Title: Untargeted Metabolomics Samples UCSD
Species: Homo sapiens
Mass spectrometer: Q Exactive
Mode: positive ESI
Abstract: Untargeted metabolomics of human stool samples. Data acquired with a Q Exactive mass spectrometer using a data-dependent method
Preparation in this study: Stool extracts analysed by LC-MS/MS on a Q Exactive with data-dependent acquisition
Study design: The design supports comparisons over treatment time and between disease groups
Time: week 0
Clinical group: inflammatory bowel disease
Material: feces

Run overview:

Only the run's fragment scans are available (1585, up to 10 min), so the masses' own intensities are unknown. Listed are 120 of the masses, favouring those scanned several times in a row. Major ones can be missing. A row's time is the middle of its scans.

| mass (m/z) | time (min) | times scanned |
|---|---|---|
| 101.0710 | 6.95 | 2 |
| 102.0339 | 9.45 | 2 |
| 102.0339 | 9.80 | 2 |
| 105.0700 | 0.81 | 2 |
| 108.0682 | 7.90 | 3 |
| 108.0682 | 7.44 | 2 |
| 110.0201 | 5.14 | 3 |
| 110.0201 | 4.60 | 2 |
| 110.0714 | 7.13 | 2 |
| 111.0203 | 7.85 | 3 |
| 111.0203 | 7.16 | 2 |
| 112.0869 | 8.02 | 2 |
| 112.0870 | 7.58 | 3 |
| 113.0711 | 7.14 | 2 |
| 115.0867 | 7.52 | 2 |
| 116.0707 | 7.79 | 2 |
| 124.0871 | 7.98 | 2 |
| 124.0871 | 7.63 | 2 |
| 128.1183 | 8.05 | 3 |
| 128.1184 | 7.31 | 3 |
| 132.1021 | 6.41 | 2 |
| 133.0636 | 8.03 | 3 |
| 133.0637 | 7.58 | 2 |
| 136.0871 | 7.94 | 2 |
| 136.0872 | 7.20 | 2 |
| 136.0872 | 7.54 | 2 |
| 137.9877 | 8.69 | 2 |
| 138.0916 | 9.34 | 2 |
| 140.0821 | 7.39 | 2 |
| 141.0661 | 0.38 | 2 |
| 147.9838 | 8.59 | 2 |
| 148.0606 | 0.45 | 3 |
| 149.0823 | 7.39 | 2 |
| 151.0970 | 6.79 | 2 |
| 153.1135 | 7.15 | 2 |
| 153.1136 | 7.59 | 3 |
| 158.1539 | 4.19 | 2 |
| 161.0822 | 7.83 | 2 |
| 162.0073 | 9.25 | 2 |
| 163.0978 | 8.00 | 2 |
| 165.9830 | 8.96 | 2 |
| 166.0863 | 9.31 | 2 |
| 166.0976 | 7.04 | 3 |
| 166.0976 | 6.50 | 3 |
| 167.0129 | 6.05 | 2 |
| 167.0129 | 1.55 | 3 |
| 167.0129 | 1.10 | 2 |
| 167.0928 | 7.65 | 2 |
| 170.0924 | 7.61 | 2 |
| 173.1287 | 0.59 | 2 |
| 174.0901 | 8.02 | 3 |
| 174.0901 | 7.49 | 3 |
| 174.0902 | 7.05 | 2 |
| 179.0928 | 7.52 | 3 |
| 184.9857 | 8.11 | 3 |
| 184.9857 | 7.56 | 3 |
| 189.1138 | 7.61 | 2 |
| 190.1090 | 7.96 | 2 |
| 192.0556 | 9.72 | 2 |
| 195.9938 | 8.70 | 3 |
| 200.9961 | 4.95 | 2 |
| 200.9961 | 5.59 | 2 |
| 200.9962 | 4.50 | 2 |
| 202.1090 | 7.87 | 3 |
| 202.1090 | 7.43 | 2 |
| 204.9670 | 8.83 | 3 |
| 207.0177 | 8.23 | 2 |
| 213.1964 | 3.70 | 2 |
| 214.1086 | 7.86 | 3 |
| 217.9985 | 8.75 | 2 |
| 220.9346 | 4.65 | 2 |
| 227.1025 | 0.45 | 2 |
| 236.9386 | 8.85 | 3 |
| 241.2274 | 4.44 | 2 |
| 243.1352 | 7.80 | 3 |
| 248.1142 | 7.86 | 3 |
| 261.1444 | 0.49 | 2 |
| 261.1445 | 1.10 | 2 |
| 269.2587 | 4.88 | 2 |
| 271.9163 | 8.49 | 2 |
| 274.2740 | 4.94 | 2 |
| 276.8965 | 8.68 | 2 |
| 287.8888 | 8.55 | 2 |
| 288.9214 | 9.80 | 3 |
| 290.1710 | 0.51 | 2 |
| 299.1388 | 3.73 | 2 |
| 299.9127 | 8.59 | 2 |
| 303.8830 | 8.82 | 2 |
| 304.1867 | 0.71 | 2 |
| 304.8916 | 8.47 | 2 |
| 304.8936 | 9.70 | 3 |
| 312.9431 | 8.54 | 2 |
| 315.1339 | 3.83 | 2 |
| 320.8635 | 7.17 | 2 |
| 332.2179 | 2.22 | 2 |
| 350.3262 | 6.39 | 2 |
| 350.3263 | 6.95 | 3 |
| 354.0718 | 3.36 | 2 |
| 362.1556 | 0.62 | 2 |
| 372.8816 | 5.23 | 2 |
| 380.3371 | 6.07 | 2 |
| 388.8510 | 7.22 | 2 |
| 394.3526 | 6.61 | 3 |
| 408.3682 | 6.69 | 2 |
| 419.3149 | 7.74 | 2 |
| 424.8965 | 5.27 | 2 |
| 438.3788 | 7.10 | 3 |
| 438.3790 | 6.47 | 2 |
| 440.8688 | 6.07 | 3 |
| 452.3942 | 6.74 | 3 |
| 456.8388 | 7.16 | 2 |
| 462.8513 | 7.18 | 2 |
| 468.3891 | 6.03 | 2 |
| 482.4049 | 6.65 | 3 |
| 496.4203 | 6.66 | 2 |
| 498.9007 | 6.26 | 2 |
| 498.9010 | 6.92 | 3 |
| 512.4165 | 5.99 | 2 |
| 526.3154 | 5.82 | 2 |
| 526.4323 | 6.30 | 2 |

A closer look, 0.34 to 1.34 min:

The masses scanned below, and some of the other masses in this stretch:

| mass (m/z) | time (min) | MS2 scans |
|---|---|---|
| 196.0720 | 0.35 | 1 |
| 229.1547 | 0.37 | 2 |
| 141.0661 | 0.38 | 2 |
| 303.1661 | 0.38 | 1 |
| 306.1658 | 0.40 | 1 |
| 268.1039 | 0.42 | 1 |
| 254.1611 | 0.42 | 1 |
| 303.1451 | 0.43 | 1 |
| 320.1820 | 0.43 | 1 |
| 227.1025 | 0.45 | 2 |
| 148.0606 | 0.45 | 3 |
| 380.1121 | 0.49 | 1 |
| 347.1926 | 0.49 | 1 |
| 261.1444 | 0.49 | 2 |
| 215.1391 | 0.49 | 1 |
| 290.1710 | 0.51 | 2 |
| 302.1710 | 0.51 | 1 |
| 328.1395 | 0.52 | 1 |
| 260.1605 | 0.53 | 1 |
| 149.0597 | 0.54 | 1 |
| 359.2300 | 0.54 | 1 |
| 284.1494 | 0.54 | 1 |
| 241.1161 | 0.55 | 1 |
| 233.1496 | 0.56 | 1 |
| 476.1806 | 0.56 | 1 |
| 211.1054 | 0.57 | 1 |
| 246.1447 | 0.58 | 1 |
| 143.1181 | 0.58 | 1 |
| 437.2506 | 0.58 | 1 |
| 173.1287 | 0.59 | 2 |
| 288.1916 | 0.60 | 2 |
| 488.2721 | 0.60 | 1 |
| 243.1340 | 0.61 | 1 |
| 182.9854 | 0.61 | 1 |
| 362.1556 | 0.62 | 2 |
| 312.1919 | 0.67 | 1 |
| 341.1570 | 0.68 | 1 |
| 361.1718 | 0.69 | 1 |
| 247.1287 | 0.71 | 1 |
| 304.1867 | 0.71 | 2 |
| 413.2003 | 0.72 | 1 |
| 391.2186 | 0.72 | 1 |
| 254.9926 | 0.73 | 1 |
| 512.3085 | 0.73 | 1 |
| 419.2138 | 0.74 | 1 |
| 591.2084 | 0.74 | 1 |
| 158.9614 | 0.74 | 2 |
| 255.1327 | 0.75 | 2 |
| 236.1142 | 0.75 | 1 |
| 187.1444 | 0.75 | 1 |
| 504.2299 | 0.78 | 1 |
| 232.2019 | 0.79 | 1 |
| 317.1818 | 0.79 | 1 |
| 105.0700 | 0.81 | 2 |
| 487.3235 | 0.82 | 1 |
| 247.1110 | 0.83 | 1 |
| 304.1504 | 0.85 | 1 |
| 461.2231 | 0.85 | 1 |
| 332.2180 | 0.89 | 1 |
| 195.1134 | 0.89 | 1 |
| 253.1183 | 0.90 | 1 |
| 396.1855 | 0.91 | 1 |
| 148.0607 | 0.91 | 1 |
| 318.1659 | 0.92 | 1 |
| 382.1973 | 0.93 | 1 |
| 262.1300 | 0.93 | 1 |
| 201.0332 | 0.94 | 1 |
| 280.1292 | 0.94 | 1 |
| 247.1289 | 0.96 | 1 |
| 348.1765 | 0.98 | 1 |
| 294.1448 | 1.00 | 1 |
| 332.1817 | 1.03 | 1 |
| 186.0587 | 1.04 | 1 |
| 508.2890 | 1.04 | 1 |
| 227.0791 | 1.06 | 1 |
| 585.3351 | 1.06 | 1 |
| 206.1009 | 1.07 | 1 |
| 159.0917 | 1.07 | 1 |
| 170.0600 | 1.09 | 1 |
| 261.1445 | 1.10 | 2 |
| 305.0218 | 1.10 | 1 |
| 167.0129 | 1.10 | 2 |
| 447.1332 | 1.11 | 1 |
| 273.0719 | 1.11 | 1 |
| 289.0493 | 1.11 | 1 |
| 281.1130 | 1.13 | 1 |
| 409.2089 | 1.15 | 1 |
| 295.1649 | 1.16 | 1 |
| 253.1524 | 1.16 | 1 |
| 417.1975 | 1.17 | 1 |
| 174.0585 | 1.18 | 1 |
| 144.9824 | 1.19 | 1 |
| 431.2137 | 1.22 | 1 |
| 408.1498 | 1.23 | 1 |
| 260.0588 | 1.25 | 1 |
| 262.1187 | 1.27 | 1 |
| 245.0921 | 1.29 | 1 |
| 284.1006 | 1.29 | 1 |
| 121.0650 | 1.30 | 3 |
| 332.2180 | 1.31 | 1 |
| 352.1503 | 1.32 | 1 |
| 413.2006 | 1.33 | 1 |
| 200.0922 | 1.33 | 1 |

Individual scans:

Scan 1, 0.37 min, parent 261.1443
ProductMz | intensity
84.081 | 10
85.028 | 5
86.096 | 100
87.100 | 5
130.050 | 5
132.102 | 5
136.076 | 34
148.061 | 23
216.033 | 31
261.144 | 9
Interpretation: Likely formula C11H20N2O5 ([M+H]+, ion C11H21N2O5+). (p = 0.95). Likely class: Carboxylic acids and derivatives.
Possible structures for C11H20N2O5 [M+H]+ (probability):
- Isoleucylglutamate, CCC(C)C(N)C(=O)NC(CCC(=O)O)C(=O)O 16%
- Leu-Glu, CC(C)CC(N)C(=O)NC(CCC(=O)O)C(=O)O 8%
- not listed 76%
Fragment ions:
- 84.081: C5H10N+
- 85.028: C4H5O2+
- 86.096: C5H12N+
- 130.050: C5H8NO3+
- 132.102: C6H14NO2+
- 136.076: C8H10NO+
- 148.061: C5H10NO4+
- 261.144: precursor

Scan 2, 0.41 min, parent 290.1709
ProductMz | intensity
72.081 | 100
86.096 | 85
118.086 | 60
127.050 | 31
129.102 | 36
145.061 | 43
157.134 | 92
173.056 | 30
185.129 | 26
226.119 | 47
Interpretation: Likely formula C12H23N3O5 ([M+H]+, ion C12H24N3O5+). (p = 0.99).
Fragment ions:
- 72.081: C4H10N+
- 86.096: C5H12N+
- 118.086: C5H12NO2+
- 127.050: C5H7N2O2+
- 129.102: C6H13N2O+
- 145.061: C5H9N2O3+
- 157.134: C8H17N2O+
- 173.056: C6H9N2O4+
- 185.129: C9H17N2O2+
- 226.119: C10H16N3O3+

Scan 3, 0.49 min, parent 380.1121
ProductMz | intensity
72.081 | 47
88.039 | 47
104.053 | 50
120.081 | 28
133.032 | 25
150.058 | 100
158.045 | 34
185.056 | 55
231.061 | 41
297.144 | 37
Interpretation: Tentatively Met-Asp-Asp, CSCCC(N)C(=O)NC(CC(=O)O)C(=O)NC(CC(=O)O)C(=O)O or a related isomer (C13H21N3O8S, [M+H]+). (p = 0.51).
Fragment ions:
- 72.081: C4H10N+
- 88.039: C3H6NO2+
- 104.053: C4H10NS+
- 120.081: C8H10N+
- 133.032: C5H9O2S+
- 150.058: C5H12NO2S+
- 158.045: C6H8NO4+
- 185.056: C7H9N2O4+
- 231.061: C8H11N2O6+

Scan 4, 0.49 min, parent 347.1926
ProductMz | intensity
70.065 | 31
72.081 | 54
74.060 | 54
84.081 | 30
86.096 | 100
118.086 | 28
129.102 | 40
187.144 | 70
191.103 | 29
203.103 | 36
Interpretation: Likely formula C14H26N4O6 ([M+H]+, ion C14H27N4O6+). (p = 0.97).
Fragment ions:
- 70.065: C4H8N+
- 72.081: C4H10N+
- 74.060: C3H8NO+
- 84.081: C5H10N+
- 86.096: C5H12N+
- 118.086: C5H12NO2+
- 129.102: C6H13N2O+
- 187.144: C9H19N2O2+
- 191.103: C7H15N2O4+
- 203.103: C8H15N2O4+

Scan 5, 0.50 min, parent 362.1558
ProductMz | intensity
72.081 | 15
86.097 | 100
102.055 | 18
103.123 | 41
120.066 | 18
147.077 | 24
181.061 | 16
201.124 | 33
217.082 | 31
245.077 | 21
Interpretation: Likely formula C14H23N3O8 ([M+H]+, ion C14H24N3O8+). (p = 0.95).
Fragment ions:
- 72.081: C4H10N+
- 86.097: C5H12N+
- 102.055: C4H8NO2+
- 103.123: C5H15N2+
- 120.066: C4H10NO3+
- 147.077: C5H11N2O3+
- 181.061: C8H9N2O3+
- 201.124: C9H17N2O3+
- 217.082: C8H13N2O5+
- 245.077: C9H13N2O6+

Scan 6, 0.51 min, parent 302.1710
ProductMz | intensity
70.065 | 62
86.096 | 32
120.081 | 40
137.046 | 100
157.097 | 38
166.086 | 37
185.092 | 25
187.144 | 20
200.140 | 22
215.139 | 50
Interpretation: Likely formula C13H23N3O5 ([M+H]+, ion C13H24N3O5+). (p = 0.94).
Possible structures for C13H23N3O5 [M+H]+ (probability):
- Ser-Pro-Val, CC(C)C(NC(=O)C1CCCN1C(=O)C(N)CO)C(=O)O 9%
- Pro-Ser-Val, CC(C)C(NC(=O)C(CO)NC(=O)C1CCCN1)C(=O)O 5%
- not listed 86%
Fragment ions:
- 70.065: C4H8N+
- 86.096: C5H12N+
- 120.081: C8H10N+
- 157.097: C7H13N2O2+
- 166.086: C9H12NO2+
- 185.092: C8H13N2O3+
- 187.144: C9H19N2O2+
- 200.140: C9H18N3O2+
- 215.139: C10H19N2O3+ loss of C3H5NO2

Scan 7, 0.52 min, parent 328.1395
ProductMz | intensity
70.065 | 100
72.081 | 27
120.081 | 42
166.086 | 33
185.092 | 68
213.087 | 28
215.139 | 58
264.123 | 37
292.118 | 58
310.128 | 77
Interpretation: Likely formula C15H21NO7 ([M+H]+, ion C15H22NO7+). (p = 0.90).
Possible structures for C15H21NO7 [M+H]+ (probability):
- O=CC(NC(Cc1ccccc1)C(=O)O)C(O)C(O)C(O)CO 15%
- not listed 85%
Fragment ions:
- 70.065: C4H8N+
- 72.081: C4H10N+
- 120.081: C8H10N+
- 166.086: C9H12NO2+
- 264.123: C14H18NO4+ loss of CH2O2 + H2O
- 292.118: C15H18NO5+ loss of 2 H2O
- 310.128: C15H20NO6+ loss of H2O

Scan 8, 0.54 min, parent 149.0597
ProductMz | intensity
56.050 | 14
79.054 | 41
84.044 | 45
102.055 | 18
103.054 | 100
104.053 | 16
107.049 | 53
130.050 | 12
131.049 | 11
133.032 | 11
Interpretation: Likely formula C9H8O2 ([M+H]+, ion C9H9O2+). (p = 0.99).
Fragment ions:
- 79.054: C6H7+ loss of C3H2O2
- 103.054: C8H7+ loss of CH2O2
- 107.049: C7H7O+ loss of C2H2O
- 131.049: C9H7O+ loss of H2O

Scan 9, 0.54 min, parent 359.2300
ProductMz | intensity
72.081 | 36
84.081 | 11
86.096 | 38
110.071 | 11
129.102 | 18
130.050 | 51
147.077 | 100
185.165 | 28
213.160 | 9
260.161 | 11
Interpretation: Likely formula C16H30N4O5 ([M+H]+, ion C16H31N4O5+). (p = 0.97).
Possible structures for C16H30N4O5 [M+H]+ (probability):
- Val-Leu-Gln, CC(C)CC(NC(=O)C(N)C(C)C)C(=O)NC(CCC(N)=O)C(=O)O 21%
- Val-Ile-Gln, CCC(C)C(NC(=O)C(N)C(C)C)C(=O)NC(CCC(N)=O)C(=O)O 12%
- not listed 67%
Fragment ions:
- 72.081: C4H10N+
- 84.081: C5H10N+
- 86.096: C5H12N+
- 110.071: C5H8N3+
- 129.102: C6H13N2O+
- 130.050: C5H8NO3+
- 147.077: C5H11N2O3+
- 185.165: C10H21N2O+
- 213.160: C11H21N2O2+
- 260.161: C11H22N3O4+ loss of C5H9NO

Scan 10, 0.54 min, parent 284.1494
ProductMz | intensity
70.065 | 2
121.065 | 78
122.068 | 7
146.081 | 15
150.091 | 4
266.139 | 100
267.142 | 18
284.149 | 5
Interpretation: Likely formula C14H21NO5 ([M+H]+, ion C14H22NO5+). (p = 0.91).
Fragment ions:
- 121.065: C8H9O+
- 146.081: C6H12NO3+
- 266.139: C14H20NO4+ loss of H2O
- 284.149: precursor

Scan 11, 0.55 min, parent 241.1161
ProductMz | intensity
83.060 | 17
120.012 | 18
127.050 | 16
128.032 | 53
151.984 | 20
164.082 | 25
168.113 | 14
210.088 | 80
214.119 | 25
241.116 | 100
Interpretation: The ion is C9H18N2NaO4+. This scan alone may not settle the call.

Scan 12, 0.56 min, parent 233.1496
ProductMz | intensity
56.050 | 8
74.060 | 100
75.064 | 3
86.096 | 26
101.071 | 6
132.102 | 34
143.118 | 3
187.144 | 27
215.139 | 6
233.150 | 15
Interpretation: Likely formula C10H20N2O4 ([M+H]+, ion C10H21N2O4+). (p = 0.99). Likely class: Carboxylic acids and derivatives.
Fragment ions:
- 56.050: C3H6N+
- 74.060: C3H8NO+
- 86.096: C5H12N+
- 101.071: C4H9N2O+
- 132.102: C6H14NO2+
- 187.144: C9H19N2O2+ loss of CH2O2
- 215.139: C10H19N2O3+ loss of H2O
- 233.150: precursor

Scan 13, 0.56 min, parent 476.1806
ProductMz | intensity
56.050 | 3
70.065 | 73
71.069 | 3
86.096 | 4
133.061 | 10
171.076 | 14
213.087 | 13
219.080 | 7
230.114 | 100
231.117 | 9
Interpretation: The ion is C18H30N5O8S+. (p = 0.99). Likely class: Carboxylic acids and derivatives.
Fragment ions:
- 70.065: C4H8N+
- 133.061: C4H9N2O3+
- 171.076: C7H11N2O3+
- 213.087: C9H13N2O4+
- 230.114: C9H16N3O4+

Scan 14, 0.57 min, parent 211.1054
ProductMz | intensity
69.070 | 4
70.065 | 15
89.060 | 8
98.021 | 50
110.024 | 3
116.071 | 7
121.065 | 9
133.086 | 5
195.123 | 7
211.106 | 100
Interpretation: Likely formula C8H16N2O3 ([M+Na]+, ion C8H16N2NaO3+). (p = 0.93).
Fragment ions:
- 69.070: C5H9+
- 70.065: C4H8N+
- 89.060: C4H9O2+
- 98.021: C2H5NNaO2+
- 110.024: C5H4NO2+
- 116.071: C5H10NO2+ loss of C3H6NNaO
- 121.065: C8H9O+
- 133.086: C6H13O3+ loss of C2H3N2Na
- 211.106: precursor

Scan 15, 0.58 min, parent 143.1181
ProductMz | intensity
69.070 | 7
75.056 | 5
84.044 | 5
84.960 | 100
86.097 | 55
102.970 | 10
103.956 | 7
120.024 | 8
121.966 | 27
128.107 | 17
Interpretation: Tentative composition C7H15N2O+. May be an in-source fragment. Some main peaks are unassigned, so the spectrum may be mixed.

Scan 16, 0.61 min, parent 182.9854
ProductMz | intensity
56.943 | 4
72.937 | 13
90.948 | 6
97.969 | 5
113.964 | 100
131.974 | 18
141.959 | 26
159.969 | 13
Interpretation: Reads as inorganic or metal-containing ion. (p = 0.80)

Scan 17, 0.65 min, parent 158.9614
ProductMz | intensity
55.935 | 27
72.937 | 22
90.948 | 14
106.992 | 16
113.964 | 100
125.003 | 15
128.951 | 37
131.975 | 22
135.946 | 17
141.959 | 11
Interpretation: Reads as salt cluster ion. (p = 0.80)

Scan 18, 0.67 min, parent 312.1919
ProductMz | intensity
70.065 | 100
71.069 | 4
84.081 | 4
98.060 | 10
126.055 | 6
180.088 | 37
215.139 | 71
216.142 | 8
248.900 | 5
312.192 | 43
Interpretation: Tentatively Pro-Pro-Val, CC(C)C(NC(=O)C1CCCN1C(=O)C1CCCN1)C(=O)O or a related isomer (C15H25N3O4, [M+H]+). (p = 0.68).
Fragment ions:
- 70.065: C4H8N+
- 84.081: C5H10N+
- 98.060: C5H8NO+
- 126.055: C6H8NO2+
- 215.139: C10H19N2O3+ loss of C5H7NO
- 312.192: precursor

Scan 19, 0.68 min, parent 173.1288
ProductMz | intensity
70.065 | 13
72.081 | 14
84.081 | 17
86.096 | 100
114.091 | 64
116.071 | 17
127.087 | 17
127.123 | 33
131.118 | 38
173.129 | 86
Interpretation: Likely formula C8H16N2O2 ([M+H]+, ion C8H17N2O2+). (p = 0.80). Likely class: Carboxylic acids and derivatives. This scan alone may not settle the call.
Fragment ions:
- 70.065: C4H8N+
- 72.081: C4H10N+
- 84.081: C5H10N+ loss of C3H7NO2
- 86.096: C5H12N+ loss of C3H5NO2
- 114.091: C6H12NO+ loss of C2H5NO
- 116.071: C5H10NO2+ loss of C3H7N
- 127.087: C6H11N2O+ loss of C2H6O
- 127.123: C7H15N2+ loss of CH2O2
- 131.118: C6H15N2O+ loss of C2H2O
- 173.129: precursor

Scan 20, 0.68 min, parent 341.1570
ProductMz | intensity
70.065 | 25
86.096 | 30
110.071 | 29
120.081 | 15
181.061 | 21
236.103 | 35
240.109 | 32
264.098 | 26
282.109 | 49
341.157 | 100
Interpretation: Low-mass fragments fit 120.081 C8H10N+, 110.071 C5H8N3+, 86.096 C5H12N+, 70.065 C4H8N+. Possible markers: 120.081 (phenylalanine immonium), 110.071 (histidine immonium), 86.096 (leucine or isoleucine immonium). Candidate ion formulas, none certain: C13H21N6O5+ 0.41.

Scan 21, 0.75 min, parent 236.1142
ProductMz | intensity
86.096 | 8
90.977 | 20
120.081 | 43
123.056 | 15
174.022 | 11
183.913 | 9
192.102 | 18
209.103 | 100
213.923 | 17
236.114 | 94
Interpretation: Likely formula C10H13N5O2 ([M+H]+, ion C10H14N5O2+). This scan alone may not settle the call. (p = 0.81).
Fragment ions:
- 120.081: C8H10N+
- 123.056: C6H7N2O+
- 209.103: C9H13N4O2+ loss of HCN
- 236.114: precursor

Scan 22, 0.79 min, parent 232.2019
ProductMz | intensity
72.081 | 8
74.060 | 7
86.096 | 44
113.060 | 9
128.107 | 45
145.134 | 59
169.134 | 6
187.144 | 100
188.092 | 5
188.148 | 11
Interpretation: Likely formula C11H22N2O2 ([M+NH4]+, ion C11H26N3O2+). (p = 0.89).
Fragment ions:
- 72.081: C4H10N+
- 74.060: C3H8NO+
- 86.096: C5H12N+
- 113.060: C6H9O2+
- 128.107: C7H14NO+
- 145.134: C7H17N2O+ loss of C4H9NO
- 169.134: C9H17N2O+
- 187.144: C9H19N2O2+ loss of C2H7N

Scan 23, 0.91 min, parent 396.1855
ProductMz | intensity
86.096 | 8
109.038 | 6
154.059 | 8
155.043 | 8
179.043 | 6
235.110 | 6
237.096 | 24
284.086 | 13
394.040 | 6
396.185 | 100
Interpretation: Tentative composition C15H27N5NaO6+. (p = 0.64).
Fragment ions:
- 86.096: C5H12N+
- 109.038: C3H6N2NaO+
- 154.059: C4H9N3NaO2+
- 155.043: C4H8N2NaO3+
- 179.043: C6H8N2NaO3+
- 237.096: C8H14N4NaO3+
- 284.086: C9H15N3NaO6+
- 396.185: precursor

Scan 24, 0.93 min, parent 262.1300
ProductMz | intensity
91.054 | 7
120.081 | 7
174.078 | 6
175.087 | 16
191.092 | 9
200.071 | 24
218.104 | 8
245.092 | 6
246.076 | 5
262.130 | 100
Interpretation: Tentative composition C12H16N5O2+. This scan alone may not settle the call. (p = 0.72).
Fragment ions:
- 91.054: C7H7+
- 120.081: C8H10N+
- 174.078: C8H8N5+ loss of C4H8O2
- 175.087: C10H11N2O+ loss of C2H5N3O
- 191.092: C9H11N4O+ loss of C3H5NO
- 218.104: C10H12N5O+ loss of C2H4O
- 262.130: precursor

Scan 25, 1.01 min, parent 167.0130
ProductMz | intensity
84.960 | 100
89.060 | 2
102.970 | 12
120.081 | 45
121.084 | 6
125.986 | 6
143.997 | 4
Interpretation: Probably not a sample metabolite as such: calcium adduct ion, CaC5H7N2O2+. (p = 0.86)

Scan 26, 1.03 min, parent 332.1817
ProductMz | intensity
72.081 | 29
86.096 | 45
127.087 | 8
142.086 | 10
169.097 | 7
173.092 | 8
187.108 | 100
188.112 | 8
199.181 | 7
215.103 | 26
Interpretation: Tentatively Asp-Val-Val, CC(C)C(NC(=O)C(NC(=O)C(N)CC(=O)O)C(C)C)C(=O)O or a related isomer (C14H25N3O6, [M+H]+). (p = 0.62).
Fragment ions:
- 72.081: C4H10N+
- 86.096: C5H12N+
- 127.087: C6H11N2O+
- 142.086: C7H12NO2+
- 169.097: C8H13N2O2+
- 173.092: C7H13N2O3+
- 187.108: C8H15N2O3+
- 199.181: C11H23N2O+
- 215.103: C9H15N2O4+

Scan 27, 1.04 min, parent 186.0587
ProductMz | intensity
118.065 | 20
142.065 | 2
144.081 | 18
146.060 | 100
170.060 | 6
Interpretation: Unassigned.

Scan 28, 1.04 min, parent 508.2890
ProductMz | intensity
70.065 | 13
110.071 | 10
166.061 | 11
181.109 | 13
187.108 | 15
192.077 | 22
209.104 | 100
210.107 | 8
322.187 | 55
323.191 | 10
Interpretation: Likely formula C23H37N7O6 ([M+H]+, ion C23H38N7O6+). (p = 0.82).
Fragment ions:
- 70.065: C4H8N+
- 110.071: C5H8N3+
- 166.061: C7H8N3O2+
- 181.109: C8H13N4O+
- 187.108: C8H15N2O3+
- 192.077: C9H10N3O2+
- 209.104: C9H13N4O2+
- 322.187: C15H24N5O3+

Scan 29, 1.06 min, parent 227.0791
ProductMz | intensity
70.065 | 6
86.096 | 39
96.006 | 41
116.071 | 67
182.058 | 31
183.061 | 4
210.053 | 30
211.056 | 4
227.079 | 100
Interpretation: Tentatively Tryptophan, NC(Cc1c[nH]c2ccccc12)C(=O)O (C11H12N2O2, [M+Na]+). (p = 0.56).
Possible structures for C11H12N2O2 [M+Na]+ (probability):
- Tryptophan, NC(Cc1c[nH]c2ccccc12)C(=O)O 56%
- not listed 44%
Fragment ions:
- 70.065: C4H8N+
- 96.006: C2H3NNaO2+
- 116.071: C5H10NO2+
- 182.058: C10H9NNaO+ loss of CH3NO
- 210.053: C11H9NNaO2+ loss of NH3
- 227.079: precursor

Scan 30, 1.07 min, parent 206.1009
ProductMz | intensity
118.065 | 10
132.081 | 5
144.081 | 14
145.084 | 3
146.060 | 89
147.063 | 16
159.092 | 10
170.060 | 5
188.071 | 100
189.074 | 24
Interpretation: [M+H]+ of C11H12N2O2, probably Tryptophan, NC(Cc1c[nH]c2ccccc12)C(=O)O. The selected precursor is its M+1 isotope peak. (p = 0.77)

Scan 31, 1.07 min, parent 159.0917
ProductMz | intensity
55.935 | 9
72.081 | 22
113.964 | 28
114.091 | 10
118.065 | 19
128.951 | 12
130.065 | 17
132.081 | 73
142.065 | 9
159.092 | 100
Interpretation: Tentative composition C10H11N2+. (p = 0.76).
Fragment ions:
- 118.065: C8H8N+ loss of C2H3N
- 130.065: C9H8N+ loss of CH3N
- 132.081: C9H10N+ loss of HCN
- 142.065: C10H8N+ loss of NH3
- 159.092: precursor

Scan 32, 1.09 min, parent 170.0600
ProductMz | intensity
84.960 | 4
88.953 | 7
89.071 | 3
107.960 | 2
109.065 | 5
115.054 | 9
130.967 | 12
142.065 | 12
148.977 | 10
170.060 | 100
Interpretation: Likely formula C11H7NO ([M+H]+, ion C11H8NO+).

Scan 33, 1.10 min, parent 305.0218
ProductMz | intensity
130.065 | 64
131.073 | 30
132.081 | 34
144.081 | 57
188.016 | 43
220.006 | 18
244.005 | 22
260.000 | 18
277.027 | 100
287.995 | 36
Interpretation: Probably not a sample metabolite as such: iron adduct ion, FeC12H13N2O4+. (p = 0.71)

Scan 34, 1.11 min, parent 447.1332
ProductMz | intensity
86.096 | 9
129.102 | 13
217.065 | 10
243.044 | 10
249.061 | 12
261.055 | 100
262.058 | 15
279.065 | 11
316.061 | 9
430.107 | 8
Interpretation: Candidate ion formulas, none certain: C20H23N4O6S+ 0.84. Top candidate: [M+H]+ of C20H22N4O6S. If C20H23N4O6S+: assigned ions: 430.107 C20H20N3O6S+, 129.102 C6H13N2O+, 86.096 C5H12N+.

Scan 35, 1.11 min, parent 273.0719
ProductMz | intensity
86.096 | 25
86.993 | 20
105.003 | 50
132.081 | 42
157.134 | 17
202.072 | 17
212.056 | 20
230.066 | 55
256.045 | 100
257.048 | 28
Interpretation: Losses from the precursor: NH3 to 256.045, HNCO to 230.066.

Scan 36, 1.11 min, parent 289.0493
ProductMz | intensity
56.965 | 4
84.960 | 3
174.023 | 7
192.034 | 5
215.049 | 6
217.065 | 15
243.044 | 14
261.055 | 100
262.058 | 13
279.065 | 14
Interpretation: Losses from the precursor: CO to 261.055, CH2O2 to 243.044.

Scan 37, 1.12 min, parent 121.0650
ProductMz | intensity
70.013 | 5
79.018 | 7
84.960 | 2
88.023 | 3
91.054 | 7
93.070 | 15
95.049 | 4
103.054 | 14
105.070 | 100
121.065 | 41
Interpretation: The ion is C8H9O+.

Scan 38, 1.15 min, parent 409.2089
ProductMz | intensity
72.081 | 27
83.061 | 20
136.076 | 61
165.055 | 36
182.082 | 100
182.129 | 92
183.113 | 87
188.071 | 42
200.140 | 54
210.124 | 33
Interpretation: [M+H]+ of C19H28N4O6; probably Gln-Val-Tyr, CC(C)C(NC(=O)C(N)CCC(N)=O)C(=O)NC(Cc1ccc(O)cc1)C(=O)O or a near isomer. (p = 0.73).
Fragment ions:
- 72.081: C4H10N+
- 83.061: C4H7N2+
- 136.076: C8H10NO+
- 165.055: C9H9O3+
- 182.082: C9H12NO3+
- 182.129: C9H16N3O+
- 183.113: C9H15N2O2+
- 188.071: C11H10NO2+
- 200.140: C9H18N3O2+
- 210.124: C10H16N3O2+

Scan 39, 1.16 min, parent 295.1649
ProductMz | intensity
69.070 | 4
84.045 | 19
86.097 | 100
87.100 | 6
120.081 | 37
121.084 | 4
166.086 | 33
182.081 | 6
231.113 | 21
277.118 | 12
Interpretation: Tentatively H-Leu-Tyr-OH, CC(C)CC(N)C(=O)NC(Cc1ccc(O)cc1)C(=O)O or a related isomer (C15H22N2O4, [M+H]+). (p = 0.55). Likely class: Carboxylic acids and derivatives.
Fragment ions:
- 69.070: C5H9+
- 84.045: C4H6NO+
- 86.097: C5H12N+
- 120.081: C8H10N+
- 166.086: C9H12NO2+
- 182.081: C9H12NO3+
- 231.113: C13H15N2O2+

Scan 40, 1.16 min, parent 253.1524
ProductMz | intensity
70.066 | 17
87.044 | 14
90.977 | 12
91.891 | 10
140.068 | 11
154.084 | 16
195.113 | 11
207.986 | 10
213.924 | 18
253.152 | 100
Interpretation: The ion is C11H22N2NaO3+. This scan alone may not settle the call.

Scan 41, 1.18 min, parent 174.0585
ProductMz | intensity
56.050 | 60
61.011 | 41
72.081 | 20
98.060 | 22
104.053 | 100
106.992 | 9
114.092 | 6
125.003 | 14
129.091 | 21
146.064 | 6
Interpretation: [M+H-H2O]+ of C7H13NO3S, probably N-acetyl-dl-methionine, CSCCC(NC(C)=O)C(=O)O. (p = 0.72). Likely class: Carboxylic acids and derivatives.
Possible structures for C7H13NO3S [M+H-H2O]+ (probability):
- N-acetyl-dl-methionine, CSCCC(NC(C)=O)C(=O)O 72%
- not listed 28%
Fragment ions:
- 56.050: C3H6N+
- 61.011: C2H5S+
- 72.081: C4H10N+
- 98.060: C5H8NO+ loss of C2H4OS
- 104.053: C4H10NS+ loss of C3H2O2
- 114.092: C6H12NO+ loss of COS
- 146.064: C6H12NOS+ loss of CO

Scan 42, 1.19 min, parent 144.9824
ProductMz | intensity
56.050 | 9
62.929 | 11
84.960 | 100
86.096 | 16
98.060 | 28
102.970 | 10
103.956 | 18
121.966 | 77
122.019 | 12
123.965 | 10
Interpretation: Reads as inorganic or metal-containing ion. (p = 0.80)

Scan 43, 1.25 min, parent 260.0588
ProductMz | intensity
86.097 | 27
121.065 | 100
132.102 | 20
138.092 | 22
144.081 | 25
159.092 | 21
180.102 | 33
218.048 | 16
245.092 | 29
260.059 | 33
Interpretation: [M+H]+ of C10H13NO5S, probably [4-(2-acetamidoethyl)phenyl] hydrogen sulfate, CC(=O)NCCc1ccc(OS(=O)(=O)O)cc1. (p = 0.71).
Possible structures for C10H13NO5S [M+H]+ (probability):
- [4-(2-acetamidoethyl)phenyl] hydrogen sulfate, CC(=O)NCCc1ccc(OS(=O)(=O)O)cc1 71%
- not listed 29%
Fragment ions:
- 121.065: C8H9O+
- 138.092: C8H12NO+
- 180.102: C10H14NO2+ loss of SO3
- 218.048: C8H12NO4S+ loss of C2H2O
- 260.059: precursor

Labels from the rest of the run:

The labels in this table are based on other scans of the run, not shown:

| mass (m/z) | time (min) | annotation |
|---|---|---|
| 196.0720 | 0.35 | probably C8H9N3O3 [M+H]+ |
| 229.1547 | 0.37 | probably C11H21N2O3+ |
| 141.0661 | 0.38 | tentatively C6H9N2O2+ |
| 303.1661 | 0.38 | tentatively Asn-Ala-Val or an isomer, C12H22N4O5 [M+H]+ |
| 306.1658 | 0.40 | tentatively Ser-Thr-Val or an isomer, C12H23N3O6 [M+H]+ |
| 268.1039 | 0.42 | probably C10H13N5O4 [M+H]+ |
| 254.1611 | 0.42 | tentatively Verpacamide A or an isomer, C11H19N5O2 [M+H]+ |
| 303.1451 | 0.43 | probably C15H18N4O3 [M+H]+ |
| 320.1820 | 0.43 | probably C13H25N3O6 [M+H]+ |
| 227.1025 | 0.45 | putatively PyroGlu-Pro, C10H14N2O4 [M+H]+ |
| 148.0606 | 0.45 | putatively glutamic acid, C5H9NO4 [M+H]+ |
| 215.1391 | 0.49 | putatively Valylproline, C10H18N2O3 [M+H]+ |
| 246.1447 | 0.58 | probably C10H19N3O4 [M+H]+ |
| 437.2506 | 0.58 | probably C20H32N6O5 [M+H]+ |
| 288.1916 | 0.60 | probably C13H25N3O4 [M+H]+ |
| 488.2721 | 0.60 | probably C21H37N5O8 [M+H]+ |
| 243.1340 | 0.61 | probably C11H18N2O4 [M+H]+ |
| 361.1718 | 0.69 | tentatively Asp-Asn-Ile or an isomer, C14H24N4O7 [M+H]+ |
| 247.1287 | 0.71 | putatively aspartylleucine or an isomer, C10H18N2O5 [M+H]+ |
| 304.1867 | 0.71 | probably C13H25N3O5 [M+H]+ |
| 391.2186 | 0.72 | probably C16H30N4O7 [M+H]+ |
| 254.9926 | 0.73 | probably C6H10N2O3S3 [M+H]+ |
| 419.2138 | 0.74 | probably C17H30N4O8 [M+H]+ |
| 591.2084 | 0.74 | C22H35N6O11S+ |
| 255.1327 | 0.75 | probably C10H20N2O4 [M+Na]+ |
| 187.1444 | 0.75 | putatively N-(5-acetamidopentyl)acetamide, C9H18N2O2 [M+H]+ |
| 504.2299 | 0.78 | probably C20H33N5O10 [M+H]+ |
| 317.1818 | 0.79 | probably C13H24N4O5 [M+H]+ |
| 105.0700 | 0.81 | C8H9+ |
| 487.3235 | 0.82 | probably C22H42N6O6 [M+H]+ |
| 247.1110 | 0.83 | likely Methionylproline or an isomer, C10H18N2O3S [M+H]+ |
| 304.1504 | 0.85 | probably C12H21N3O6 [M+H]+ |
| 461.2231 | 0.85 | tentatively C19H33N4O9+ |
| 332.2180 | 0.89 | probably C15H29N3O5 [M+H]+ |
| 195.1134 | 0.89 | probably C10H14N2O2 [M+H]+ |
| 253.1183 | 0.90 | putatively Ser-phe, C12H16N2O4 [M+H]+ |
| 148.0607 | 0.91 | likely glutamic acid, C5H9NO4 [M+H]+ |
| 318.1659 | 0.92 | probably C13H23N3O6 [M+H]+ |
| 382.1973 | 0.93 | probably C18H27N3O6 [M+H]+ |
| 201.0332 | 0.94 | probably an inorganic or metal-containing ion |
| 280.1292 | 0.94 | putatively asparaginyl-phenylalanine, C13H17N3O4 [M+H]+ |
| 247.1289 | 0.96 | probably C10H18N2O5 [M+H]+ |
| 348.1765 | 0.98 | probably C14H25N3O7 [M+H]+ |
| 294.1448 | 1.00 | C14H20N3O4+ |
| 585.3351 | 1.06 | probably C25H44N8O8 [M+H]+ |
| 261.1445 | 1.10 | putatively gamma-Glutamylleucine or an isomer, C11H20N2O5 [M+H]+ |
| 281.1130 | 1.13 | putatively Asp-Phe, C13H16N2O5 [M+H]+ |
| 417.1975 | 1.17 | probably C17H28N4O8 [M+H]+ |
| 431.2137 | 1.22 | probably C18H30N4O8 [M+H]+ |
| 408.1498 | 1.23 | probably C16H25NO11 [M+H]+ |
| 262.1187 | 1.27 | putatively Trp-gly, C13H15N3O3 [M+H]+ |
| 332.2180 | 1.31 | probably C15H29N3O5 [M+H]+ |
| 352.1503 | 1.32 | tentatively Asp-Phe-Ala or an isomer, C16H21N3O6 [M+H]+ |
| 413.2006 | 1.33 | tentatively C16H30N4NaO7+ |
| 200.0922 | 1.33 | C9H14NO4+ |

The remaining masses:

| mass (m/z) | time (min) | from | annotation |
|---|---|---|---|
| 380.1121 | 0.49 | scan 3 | tentatively Met-Asp-Asp or an isomer, C13H21N3O8S [M+H]+ |
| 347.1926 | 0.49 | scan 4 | probably C14H26N4O6 [M+H]+ |
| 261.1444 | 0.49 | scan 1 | probably C11H20N2O5 [M+H]+ |
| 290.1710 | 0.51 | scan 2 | probably C12H23N3O5 [M+H]+ |
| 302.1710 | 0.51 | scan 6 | probably C13H23N3O5 [M+H]+ |
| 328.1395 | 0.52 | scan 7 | probably C15H21NO7 [M+H]+ |
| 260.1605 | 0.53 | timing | probably [M+NH4]+ of the molecule that gives 243.1340 (C11H18N2O4) |
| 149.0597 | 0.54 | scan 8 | probably C9H8O2 [M+H]+ |
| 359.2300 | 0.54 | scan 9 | probably C16H30N4O5 [M+H]+ |
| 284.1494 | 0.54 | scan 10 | probably C14H21NO5 [M+H]+ |
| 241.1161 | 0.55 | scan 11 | probably C9H18N2NaO4+ |
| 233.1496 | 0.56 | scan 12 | probably C10H20N2O4 [M+H]+ |
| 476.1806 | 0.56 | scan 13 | C18H30N5O8S+ |
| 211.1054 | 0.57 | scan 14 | probably C8H16N2O3 [M+Na]+ |
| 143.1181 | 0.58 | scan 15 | tentatively C7H15N2O+ (the spectrum may be mixed) |
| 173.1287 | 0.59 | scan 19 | probably C8H16N2O2 [M+H]+ |
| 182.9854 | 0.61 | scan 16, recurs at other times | probably an inorganic or metal-containing ion (perhaps background, or a peak's tail) |
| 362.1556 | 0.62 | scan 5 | probably C14H23N3O8 [M+H]+ |
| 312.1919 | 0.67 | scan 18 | tentatively Pro-Pro-Val or an isomer, C15H25N3O4 [M+H]+ |
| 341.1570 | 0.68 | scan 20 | no label |
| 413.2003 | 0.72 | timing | probably [M+Na]+ of the molecule that gives 391.2186 (C16H30N4O7) |
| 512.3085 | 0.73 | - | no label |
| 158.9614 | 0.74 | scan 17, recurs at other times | probably a salt cluster ion (perhaps background, or a peak's tail) |
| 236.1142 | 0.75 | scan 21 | probably C10H13N5O2 [M+H]+ |
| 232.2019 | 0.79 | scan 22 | probably C11H22N2O2 [M+NH4]+ |
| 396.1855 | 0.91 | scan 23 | tentatively C15H27N5NaO6+ |
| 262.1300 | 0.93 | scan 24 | tentatively C12H16N5O2+ |
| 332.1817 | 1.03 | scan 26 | tentatively Asp-Val-Val or an isomer, C14H25N3O6 [M+H]+ |
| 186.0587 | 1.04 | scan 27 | no label |
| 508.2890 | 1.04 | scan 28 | probably C23H37N7O6 [M+H]+ |
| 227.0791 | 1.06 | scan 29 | tentatively Tryptophan, C11H12N2O2 [M+Na]+ |
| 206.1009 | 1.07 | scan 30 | perhaps an isotope peak of C11H13N2O2+ |
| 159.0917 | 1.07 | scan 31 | tentatively C10H11N2+ |
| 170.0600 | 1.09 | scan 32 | probably C11H7NO [M+H]+ |
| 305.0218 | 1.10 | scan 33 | probably an iron adduct ion |
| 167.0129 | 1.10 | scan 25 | probably a calcium adduct ion |
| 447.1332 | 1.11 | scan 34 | no label |
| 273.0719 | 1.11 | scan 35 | no label |
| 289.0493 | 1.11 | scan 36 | no label |
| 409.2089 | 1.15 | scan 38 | likely Gln-Val-Tyr or an isomer, C19H28N4O6 [M+H]+ |
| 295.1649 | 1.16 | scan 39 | tentatively H-Leu-Tyr-OH or an isomer, C15H22N2O4 [M+H]+ |
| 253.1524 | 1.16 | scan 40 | probably C11H22N2NaO3+ |
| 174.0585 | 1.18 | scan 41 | likely N-acetyl-dl-methionine, C7H13NO3S [M+H-H2O]+ |
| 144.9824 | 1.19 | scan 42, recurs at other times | probably an inorganic or metal-containing ion (perhaps background, or a peak's tail) |
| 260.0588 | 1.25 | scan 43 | likely [4-(2-acetamidoethyl)phenyl] hydrogen sulfate, C10H13NO5S [M+H]+ |
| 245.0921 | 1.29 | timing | probably [M+H-NH3]+ of the molecule that gives 262.1187 (putatively Trp-gly) |
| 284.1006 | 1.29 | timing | probably [M+Na]+ of the molecule that gives 262.1187 (putatively Trp-gly) |
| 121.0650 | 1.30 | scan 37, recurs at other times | probably C8H9O+ (perhaps background, or a peak's tail) |

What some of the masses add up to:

- At 0.61 min, 2 masses probably come from one molecule, C11H18N2O4: 243.1340 [M+H]+ and 260.1605 [M+NH4]+.
- At 0.72 min, 2 masses probably come from one molecule, C16H30N4O7: 391.2186 [M+H]+ and 413.2003 [M+Na]+.
- At 1.27 min, 3 masses probably come from one molecule, putatively Trp-gly (C13H15N3O3): 262.1187 [M+H]+, 284.1006 [M+Na]+ and 245.0921 [M+H-NH3]+.